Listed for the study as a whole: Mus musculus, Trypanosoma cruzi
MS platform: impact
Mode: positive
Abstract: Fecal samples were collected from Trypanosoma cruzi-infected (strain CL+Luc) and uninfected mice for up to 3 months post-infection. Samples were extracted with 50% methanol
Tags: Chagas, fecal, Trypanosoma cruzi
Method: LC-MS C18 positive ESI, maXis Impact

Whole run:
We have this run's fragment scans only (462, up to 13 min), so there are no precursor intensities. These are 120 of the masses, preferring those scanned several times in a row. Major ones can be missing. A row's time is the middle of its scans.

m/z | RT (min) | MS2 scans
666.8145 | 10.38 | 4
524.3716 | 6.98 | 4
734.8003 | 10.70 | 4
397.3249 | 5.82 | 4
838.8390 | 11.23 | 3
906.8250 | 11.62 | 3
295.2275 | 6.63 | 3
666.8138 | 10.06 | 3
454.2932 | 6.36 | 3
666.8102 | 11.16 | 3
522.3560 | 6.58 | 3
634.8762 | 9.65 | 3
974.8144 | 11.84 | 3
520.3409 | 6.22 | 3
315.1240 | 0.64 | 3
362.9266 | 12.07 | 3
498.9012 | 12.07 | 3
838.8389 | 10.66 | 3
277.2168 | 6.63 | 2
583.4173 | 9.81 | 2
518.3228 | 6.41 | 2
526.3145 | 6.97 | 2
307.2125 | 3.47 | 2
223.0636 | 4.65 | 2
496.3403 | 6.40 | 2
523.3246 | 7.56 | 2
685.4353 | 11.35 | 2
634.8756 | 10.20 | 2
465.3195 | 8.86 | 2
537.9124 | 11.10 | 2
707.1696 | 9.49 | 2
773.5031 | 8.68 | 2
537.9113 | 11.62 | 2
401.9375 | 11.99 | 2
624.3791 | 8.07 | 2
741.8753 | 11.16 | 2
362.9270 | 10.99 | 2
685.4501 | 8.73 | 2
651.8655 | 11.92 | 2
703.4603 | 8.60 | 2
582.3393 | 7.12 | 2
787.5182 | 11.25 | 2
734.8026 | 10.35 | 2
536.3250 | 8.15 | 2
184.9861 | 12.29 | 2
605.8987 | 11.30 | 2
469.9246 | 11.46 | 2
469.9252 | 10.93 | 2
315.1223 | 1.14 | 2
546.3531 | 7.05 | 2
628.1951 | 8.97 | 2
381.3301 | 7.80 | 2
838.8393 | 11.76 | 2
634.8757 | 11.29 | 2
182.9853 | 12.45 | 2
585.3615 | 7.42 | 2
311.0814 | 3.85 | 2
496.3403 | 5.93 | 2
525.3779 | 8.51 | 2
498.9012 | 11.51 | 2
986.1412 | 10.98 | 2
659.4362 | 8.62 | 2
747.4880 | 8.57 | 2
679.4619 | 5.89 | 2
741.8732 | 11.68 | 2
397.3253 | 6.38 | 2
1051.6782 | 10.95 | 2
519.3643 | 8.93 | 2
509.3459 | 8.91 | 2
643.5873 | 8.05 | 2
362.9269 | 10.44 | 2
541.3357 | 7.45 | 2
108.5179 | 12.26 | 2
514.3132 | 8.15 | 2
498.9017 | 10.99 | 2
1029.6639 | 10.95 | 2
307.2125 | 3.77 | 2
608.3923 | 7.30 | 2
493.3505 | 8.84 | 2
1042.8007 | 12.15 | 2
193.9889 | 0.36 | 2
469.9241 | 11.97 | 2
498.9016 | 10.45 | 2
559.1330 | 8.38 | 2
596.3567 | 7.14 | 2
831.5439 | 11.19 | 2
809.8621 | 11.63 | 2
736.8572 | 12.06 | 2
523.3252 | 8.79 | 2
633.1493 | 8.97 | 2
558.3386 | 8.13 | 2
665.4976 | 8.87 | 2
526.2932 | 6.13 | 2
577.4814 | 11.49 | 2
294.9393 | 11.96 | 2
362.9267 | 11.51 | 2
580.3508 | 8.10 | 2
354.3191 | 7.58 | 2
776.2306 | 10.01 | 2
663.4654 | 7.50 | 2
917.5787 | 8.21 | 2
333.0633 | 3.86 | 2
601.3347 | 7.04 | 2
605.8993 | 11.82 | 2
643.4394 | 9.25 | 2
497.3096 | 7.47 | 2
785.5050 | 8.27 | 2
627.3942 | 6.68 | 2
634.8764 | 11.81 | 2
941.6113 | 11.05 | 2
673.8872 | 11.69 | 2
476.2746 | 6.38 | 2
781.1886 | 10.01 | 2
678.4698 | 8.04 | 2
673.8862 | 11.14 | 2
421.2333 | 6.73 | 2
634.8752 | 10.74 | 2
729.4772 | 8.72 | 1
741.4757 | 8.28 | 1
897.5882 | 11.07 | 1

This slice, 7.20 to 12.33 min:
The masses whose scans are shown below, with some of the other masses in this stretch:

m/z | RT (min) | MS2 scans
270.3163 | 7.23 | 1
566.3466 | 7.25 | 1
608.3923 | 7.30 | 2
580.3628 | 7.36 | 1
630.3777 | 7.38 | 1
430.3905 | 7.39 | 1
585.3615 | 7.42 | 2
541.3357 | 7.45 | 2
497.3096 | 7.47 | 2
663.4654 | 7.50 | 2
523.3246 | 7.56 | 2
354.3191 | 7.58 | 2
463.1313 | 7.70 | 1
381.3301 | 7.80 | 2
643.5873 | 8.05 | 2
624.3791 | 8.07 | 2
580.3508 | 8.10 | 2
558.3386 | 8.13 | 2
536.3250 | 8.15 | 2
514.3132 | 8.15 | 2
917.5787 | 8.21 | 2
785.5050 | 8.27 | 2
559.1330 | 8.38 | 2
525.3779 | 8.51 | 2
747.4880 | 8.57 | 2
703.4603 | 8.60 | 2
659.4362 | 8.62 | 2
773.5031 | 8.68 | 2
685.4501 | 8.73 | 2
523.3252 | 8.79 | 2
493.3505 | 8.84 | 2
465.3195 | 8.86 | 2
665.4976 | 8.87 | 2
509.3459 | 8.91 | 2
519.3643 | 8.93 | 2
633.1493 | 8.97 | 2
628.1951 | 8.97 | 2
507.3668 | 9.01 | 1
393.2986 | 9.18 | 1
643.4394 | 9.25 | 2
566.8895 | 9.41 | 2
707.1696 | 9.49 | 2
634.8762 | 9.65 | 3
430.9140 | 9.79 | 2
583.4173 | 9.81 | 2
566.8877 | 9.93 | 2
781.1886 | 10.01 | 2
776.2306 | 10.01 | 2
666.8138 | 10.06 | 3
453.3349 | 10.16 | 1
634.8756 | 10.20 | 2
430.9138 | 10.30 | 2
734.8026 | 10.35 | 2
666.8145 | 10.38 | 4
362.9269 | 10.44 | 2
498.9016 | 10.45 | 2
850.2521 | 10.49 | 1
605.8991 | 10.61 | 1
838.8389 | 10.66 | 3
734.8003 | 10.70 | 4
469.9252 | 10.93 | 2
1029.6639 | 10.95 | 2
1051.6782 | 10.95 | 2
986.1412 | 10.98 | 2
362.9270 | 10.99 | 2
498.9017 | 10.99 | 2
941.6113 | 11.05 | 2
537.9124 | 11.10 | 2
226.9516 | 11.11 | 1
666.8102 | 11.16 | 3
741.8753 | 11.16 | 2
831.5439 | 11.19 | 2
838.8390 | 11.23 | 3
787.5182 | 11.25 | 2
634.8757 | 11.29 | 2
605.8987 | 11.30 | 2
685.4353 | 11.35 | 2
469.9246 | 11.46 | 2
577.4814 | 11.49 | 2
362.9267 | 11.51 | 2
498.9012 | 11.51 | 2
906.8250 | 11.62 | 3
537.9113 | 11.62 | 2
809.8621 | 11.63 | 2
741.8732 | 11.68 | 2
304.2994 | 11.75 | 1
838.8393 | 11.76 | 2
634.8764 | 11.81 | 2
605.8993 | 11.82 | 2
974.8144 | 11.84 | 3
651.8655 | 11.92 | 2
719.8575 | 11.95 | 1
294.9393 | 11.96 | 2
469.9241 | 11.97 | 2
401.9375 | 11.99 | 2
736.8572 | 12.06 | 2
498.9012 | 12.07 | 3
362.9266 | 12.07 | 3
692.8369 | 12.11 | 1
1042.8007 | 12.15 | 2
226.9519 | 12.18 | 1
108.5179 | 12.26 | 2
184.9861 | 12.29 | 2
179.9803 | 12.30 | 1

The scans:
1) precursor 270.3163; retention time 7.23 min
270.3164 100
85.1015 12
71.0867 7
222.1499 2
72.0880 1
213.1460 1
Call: Composition C18H40N+; not identified further.

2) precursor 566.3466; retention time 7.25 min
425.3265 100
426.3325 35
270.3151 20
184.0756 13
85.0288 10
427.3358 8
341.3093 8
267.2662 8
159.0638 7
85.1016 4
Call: Composition C27H53NO9P+; not identified further.
Assigned peaks:
425.3265: C25H45O5+
270.3151: C18H40N+
184.0756: C12H10NO+
85.0288: C4H5O2+

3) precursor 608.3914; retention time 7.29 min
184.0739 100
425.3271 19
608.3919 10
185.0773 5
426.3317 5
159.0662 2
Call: Tentatively the lipid PC 22:1;O (C30H58NO9P, [M+H]+).
Assigned peaks:
608.3919: C30H59NO9P+ precursor
425.3271: C25H45O5+
184.0739: C5H15NO4P+

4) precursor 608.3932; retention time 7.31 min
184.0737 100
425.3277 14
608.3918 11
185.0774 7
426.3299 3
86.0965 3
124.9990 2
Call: Tentatively the lipid PC 22:1;O (C30H58NO9P, [M+H]+).
Assigned peaks:
608.3918: C30H59NO9P+ precursor
425.3277: C25H45O5+
184.0737: C5H15NO4P+

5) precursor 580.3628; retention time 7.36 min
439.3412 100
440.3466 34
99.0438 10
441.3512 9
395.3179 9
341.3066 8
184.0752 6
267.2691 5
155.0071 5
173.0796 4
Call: Composition C28H55NO9P+; not identified further.
Assigned peaks:
439.3412: C26H47O5+
341.3066: C21H41O3+
267.2691: C18H35O+
184.0752: C12H10NO+
99.0438: C5H7O2+

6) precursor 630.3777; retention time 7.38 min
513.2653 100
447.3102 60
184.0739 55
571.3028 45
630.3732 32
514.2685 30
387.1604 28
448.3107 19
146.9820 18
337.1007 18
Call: Tentative composition C32H57NO9P+.

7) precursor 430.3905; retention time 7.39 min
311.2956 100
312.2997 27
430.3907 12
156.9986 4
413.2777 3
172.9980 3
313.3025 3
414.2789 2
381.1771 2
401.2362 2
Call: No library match. Tentative formulas, best first: C25H52NO4+, score 0.30.

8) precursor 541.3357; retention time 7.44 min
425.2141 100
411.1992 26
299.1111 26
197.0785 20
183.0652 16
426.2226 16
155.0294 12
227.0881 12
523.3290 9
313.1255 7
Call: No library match. No confident formula.

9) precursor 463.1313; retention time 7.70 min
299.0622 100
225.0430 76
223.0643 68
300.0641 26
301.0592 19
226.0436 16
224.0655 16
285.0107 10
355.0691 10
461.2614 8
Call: Reads as siloxane background ion.

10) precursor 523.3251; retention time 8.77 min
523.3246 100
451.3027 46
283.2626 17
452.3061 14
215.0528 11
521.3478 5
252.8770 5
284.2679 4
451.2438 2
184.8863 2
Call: Tentative composition C27H48NaO8+.
Assigned peaks:
523.3246: C27H48NaO8+ precursor
451.3027: C24H44NaO6+ loss of C3H4O2
215.0528: C7H12NaO6+
Possible structures for C27H48O8 [M+Na]+ (probability):
CC(C)CCCCCCCCCCCCCCC(=O)OC(C)C(=O)OC(C)C(=O)OC(C)C(=O)O 0.16
none of these 0.84

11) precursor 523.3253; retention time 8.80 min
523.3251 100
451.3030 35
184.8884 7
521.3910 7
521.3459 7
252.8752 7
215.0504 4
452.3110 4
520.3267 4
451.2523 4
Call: Tentative composition C27H48NaO8+.

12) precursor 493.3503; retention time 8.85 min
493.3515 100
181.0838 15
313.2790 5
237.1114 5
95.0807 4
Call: Tentative composition C27H50NaO6+.
Assigned peaks:
493.3515: C27H50NaO6+ precursor
181.0838: C8H14NaO3+

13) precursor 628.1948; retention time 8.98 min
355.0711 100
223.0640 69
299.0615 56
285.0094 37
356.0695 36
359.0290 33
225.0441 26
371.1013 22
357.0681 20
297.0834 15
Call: Reads as siloxane background ion.

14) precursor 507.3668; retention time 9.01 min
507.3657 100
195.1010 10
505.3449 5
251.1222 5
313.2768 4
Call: Tentative composition C28H52NaO6+.

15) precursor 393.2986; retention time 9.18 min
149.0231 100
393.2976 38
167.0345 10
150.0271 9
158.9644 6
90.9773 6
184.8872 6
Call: C22H42NaO4+; most likely C22H42O4 as [M+Na]+. No structure assigned.

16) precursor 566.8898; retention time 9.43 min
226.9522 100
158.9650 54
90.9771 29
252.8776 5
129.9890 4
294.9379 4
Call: Reads as salt cluster ion.

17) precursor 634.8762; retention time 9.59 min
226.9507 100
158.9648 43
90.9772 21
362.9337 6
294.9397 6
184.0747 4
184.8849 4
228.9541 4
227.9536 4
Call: Reads as salt cluster ion.

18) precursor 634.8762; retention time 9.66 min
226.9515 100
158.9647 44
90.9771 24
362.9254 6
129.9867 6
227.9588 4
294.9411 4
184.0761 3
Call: Reads as salt cluster ion.

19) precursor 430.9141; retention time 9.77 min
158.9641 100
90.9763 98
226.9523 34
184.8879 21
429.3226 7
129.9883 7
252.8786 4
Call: Reads as salt cluster ion.

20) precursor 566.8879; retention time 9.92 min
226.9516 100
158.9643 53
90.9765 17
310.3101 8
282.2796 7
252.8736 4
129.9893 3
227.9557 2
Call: Reads as salt cluster ion.

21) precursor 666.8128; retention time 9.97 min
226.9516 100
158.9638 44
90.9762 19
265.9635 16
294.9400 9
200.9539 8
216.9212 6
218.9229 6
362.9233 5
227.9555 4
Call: Reads as inorganic or metal-containing ion.

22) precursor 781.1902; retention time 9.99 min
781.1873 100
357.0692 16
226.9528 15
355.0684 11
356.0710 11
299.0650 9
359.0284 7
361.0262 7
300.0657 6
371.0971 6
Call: Reads as siloxane background ion.

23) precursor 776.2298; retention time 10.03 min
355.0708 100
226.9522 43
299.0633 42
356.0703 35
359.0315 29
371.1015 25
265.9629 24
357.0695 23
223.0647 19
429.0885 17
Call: Reads as siloxane background ion.

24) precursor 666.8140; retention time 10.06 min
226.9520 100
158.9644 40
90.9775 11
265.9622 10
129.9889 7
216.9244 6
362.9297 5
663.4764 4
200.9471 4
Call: Reads as inorganic or metal-containing ion.

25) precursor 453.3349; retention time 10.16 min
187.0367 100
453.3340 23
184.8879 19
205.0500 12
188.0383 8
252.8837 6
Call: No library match. Tentative formulas, best first: C23H50O6P+, score 0.29.

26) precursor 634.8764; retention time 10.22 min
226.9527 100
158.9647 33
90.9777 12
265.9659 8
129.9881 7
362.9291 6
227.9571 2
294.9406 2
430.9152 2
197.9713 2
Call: Reads as salt cluster ion.

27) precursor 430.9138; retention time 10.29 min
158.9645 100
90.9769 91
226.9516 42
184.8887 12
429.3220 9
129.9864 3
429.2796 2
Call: Reads as salt cluster ion.

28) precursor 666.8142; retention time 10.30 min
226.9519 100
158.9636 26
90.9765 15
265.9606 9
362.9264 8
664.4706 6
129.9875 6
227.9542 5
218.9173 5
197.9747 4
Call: Reads as inorganic or metal-containing ion.

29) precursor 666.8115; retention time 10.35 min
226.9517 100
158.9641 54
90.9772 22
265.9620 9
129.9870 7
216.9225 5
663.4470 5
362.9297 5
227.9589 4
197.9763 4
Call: Reads as inorganic or metal-containing ion.

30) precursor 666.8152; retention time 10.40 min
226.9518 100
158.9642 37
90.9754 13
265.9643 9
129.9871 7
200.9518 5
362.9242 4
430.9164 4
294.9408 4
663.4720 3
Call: Reads as inorganic or metal-containing ion.

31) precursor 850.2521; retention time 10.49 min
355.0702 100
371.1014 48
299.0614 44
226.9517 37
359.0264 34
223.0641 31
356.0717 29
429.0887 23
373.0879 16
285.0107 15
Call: Reads as siloxane background ion.

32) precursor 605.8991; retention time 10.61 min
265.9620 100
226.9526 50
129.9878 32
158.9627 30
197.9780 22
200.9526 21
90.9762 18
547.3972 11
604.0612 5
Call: Reads as inorganic or metal-containing ion.

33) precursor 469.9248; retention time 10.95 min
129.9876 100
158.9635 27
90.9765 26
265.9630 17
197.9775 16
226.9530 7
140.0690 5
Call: Reads as inorganic or metal-containing ion.

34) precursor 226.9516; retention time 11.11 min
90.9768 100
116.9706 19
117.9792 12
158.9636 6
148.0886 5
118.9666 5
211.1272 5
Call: Reads as salt cluster ion.

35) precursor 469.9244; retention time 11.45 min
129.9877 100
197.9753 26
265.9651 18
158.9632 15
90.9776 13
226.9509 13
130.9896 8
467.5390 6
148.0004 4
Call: Reads as inorganic or metal-containing ion.

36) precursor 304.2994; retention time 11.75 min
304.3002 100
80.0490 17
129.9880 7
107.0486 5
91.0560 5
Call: Tentative composition C21H38N+.
Assigned peaks:
304.3002: C21H38N+ precursor
80.0490: C5H6N+

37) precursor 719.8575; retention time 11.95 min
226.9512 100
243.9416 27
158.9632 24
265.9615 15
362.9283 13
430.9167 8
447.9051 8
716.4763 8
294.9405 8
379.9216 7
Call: Likely salt cluster ion: C9H9NO21Na11+.

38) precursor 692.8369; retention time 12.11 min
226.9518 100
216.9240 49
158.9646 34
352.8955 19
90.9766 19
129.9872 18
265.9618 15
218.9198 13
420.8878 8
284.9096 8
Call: Reads as inorganic or metal-containing ion.

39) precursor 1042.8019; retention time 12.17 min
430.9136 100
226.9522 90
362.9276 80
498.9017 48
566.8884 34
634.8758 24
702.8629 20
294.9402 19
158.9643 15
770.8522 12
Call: Reads as salt cluster ion.

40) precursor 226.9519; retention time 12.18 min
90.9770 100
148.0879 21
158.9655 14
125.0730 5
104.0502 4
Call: Reads as salt cluster ion.

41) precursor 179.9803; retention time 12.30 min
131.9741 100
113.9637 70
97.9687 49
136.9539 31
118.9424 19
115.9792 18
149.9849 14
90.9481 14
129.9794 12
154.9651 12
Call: Reads as inorganic or metal-containing ion.

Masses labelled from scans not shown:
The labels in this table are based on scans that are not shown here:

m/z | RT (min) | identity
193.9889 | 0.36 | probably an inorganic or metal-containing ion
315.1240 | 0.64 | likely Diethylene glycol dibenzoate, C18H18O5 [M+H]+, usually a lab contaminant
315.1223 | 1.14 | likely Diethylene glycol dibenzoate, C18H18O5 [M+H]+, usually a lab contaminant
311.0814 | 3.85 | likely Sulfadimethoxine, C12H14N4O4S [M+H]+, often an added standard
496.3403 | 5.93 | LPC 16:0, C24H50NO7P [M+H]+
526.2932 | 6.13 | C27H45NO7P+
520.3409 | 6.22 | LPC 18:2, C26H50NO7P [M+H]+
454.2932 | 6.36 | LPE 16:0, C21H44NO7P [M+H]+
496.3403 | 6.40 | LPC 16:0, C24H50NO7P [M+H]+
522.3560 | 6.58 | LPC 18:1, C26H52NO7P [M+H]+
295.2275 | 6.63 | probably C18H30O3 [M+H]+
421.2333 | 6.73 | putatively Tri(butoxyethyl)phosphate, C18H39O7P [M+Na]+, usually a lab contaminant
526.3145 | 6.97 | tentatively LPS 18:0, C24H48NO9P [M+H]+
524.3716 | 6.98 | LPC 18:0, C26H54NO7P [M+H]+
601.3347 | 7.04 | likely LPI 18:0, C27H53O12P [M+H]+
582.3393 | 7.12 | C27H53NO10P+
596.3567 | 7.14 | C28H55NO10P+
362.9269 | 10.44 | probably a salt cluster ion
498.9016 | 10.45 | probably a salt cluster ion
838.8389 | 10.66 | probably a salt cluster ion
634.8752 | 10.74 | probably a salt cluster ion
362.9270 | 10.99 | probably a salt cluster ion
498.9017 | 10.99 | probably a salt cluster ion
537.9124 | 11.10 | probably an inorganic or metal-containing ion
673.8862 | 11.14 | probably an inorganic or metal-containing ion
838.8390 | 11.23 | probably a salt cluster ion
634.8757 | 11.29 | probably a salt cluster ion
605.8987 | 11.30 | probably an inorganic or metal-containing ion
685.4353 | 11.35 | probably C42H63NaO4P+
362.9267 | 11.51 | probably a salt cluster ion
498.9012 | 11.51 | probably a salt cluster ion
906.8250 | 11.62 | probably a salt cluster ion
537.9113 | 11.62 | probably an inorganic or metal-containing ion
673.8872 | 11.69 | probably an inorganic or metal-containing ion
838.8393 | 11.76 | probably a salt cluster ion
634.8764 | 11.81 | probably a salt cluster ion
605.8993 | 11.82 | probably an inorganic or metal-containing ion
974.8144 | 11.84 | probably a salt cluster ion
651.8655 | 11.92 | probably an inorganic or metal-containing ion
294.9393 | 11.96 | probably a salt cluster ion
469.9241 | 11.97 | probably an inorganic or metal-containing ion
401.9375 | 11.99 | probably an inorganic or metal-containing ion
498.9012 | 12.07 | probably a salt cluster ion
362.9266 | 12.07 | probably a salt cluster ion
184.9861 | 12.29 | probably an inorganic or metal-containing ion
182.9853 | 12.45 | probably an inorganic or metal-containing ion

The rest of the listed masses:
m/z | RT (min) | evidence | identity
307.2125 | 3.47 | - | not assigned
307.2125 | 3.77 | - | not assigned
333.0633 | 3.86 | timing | probably [M+Na]+ of the molecule that gives 311.0814 (likely Sulfadimethoxine), often an added standard
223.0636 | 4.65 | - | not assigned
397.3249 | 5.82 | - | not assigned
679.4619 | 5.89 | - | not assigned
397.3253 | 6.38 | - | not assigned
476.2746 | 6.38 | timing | probably [M+Na]+ of the molecule that gives 454.2932 (LPE 16:0)
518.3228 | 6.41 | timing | probably [M+Na]+ of the molecule that gives 496.3403 (LPC 16:0)
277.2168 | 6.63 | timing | probably [M+H-H2O]+ of the molecule that gives 295.2275 (C18H30O3)
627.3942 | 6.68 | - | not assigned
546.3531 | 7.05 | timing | probably [M+Na]+ of the molecule that gives 524.3716 (LPC 18:0)
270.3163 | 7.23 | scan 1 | probably C18H40N+
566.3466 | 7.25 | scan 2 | C27H53NO9P+
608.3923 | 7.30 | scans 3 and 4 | tentatively PC 22:1;O, C30H58NO9P [M+H]+
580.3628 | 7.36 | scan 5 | C28H55NO9P+
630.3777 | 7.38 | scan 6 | tentatively C32H57NO9P+
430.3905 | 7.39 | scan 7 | not assigned
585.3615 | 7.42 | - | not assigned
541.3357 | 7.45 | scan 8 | not assigned
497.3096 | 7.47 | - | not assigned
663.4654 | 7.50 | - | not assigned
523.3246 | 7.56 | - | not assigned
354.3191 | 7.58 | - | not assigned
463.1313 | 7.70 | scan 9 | probably a siloxane background ion
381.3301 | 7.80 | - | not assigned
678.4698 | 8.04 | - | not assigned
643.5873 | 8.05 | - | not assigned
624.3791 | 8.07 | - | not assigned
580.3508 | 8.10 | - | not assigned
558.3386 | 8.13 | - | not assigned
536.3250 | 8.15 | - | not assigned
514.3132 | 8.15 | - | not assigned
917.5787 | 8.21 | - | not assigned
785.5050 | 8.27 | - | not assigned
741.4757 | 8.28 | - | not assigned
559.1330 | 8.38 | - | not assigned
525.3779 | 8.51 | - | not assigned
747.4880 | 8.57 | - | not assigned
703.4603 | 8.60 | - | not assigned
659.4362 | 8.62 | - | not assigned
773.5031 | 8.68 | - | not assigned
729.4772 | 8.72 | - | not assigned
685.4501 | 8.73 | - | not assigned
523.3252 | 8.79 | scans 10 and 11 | tentatively C27H48NaO8+
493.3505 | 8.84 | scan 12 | tentatively C27H50NaO6+
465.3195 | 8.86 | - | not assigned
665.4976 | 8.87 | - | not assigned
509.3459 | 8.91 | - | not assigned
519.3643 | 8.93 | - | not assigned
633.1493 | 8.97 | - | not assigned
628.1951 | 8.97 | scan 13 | probably a siloxane background ion
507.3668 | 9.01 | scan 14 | tentatively C28H52NaO6+
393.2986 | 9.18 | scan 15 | probably C22H42O4 [M+Na]+
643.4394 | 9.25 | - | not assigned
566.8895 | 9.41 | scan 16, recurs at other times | probably a salt cluster ion (perhaps background, or a peak's tail)
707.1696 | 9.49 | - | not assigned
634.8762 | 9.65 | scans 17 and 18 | probably a salt cluster ion
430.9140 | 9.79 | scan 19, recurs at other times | probably a salt cluster ion (perhaps background, or a peak's tail)
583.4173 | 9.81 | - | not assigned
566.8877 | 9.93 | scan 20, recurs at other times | probably a salt cluster ion (perhaps background, or a peak's tail)
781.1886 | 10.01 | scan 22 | probably a siloxane background ion
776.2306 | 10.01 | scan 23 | probably a siloxane background ion
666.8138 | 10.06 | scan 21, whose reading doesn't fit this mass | not assigned
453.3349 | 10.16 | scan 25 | not assigned
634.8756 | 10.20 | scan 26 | probably a salt cluster ion
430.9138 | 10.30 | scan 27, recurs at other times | probably a salt cluster ion (perhaps background, or a peak's tail)
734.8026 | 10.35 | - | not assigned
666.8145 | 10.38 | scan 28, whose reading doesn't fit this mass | not assigned
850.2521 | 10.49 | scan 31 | probably a siloxane background ion
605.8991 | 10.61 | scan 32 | probably an inorganic or metal-containing ion
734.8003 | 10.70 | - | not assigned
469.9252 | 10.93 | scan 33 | probably an inorganic or metal-containing ion
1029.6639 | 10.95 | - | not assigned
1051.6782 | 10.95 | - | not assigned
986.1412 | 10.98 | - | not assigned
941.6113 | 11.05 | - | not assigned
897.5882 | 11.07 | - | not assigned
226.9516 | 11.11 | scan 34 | probably a salt cluster ion
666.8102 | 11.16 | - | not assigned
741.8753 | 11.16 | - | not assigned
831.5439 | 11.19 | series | probably a PEG-type polymer or detergent, in a series with steps of C2H4O
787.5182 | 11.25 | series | probably a PEG-type polymer or detergent, in a series with steps of C2H4O
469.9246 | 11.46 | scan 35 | probably an inorganic or metal-containing ion
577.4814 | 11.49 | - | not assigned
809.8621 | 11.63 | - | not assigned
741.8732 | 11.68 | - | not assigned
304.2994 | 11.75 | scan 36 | tentatively C21H38N+
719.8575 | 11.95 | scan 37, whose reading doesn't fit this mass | not assigned
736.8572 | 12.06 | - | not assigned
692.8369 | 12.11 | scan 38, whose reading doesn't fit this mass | not assigned
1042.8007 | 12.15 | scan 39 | probably a salt cluster ion
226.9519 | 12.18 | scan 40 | probably a salt cluster ion
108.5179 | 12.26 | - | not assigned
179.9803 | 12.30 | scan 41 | probably an inorganic or metal-containing ion

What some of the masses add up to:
- At 3.85 min, 2 masses probably come from one molecule, likely Sulfadimethoxine (C12H14N4O4S), often an added standard: 311.0814 [M+H]+ and 333.0633 [M+Na]+.
- At 6.36 min, 2 masses probably come from one molecule, LPE 16:0 (C21H44NO7P): 454.2932 [M+H]+ and 476.2746 [M+Na]+.
- At 6.40 min, 2 masses probably come from one molecule, LPC 16:0 (C24H50NO7P): 496.3403 [M+H]+ and 518.3228 [M+Na]+.
- At 6.63 min, 2 masses probably come from one molecule, C18H30O3: 295.2275 [M+H]+ and 277.2168 [M+H-H2O]+.
- At 6.98 min, 2 masses probably come from one molecule, LPC 18:0 (C26H54NO7P): 524.3716 [M+H]+ and 546.3531 [M+Na]+.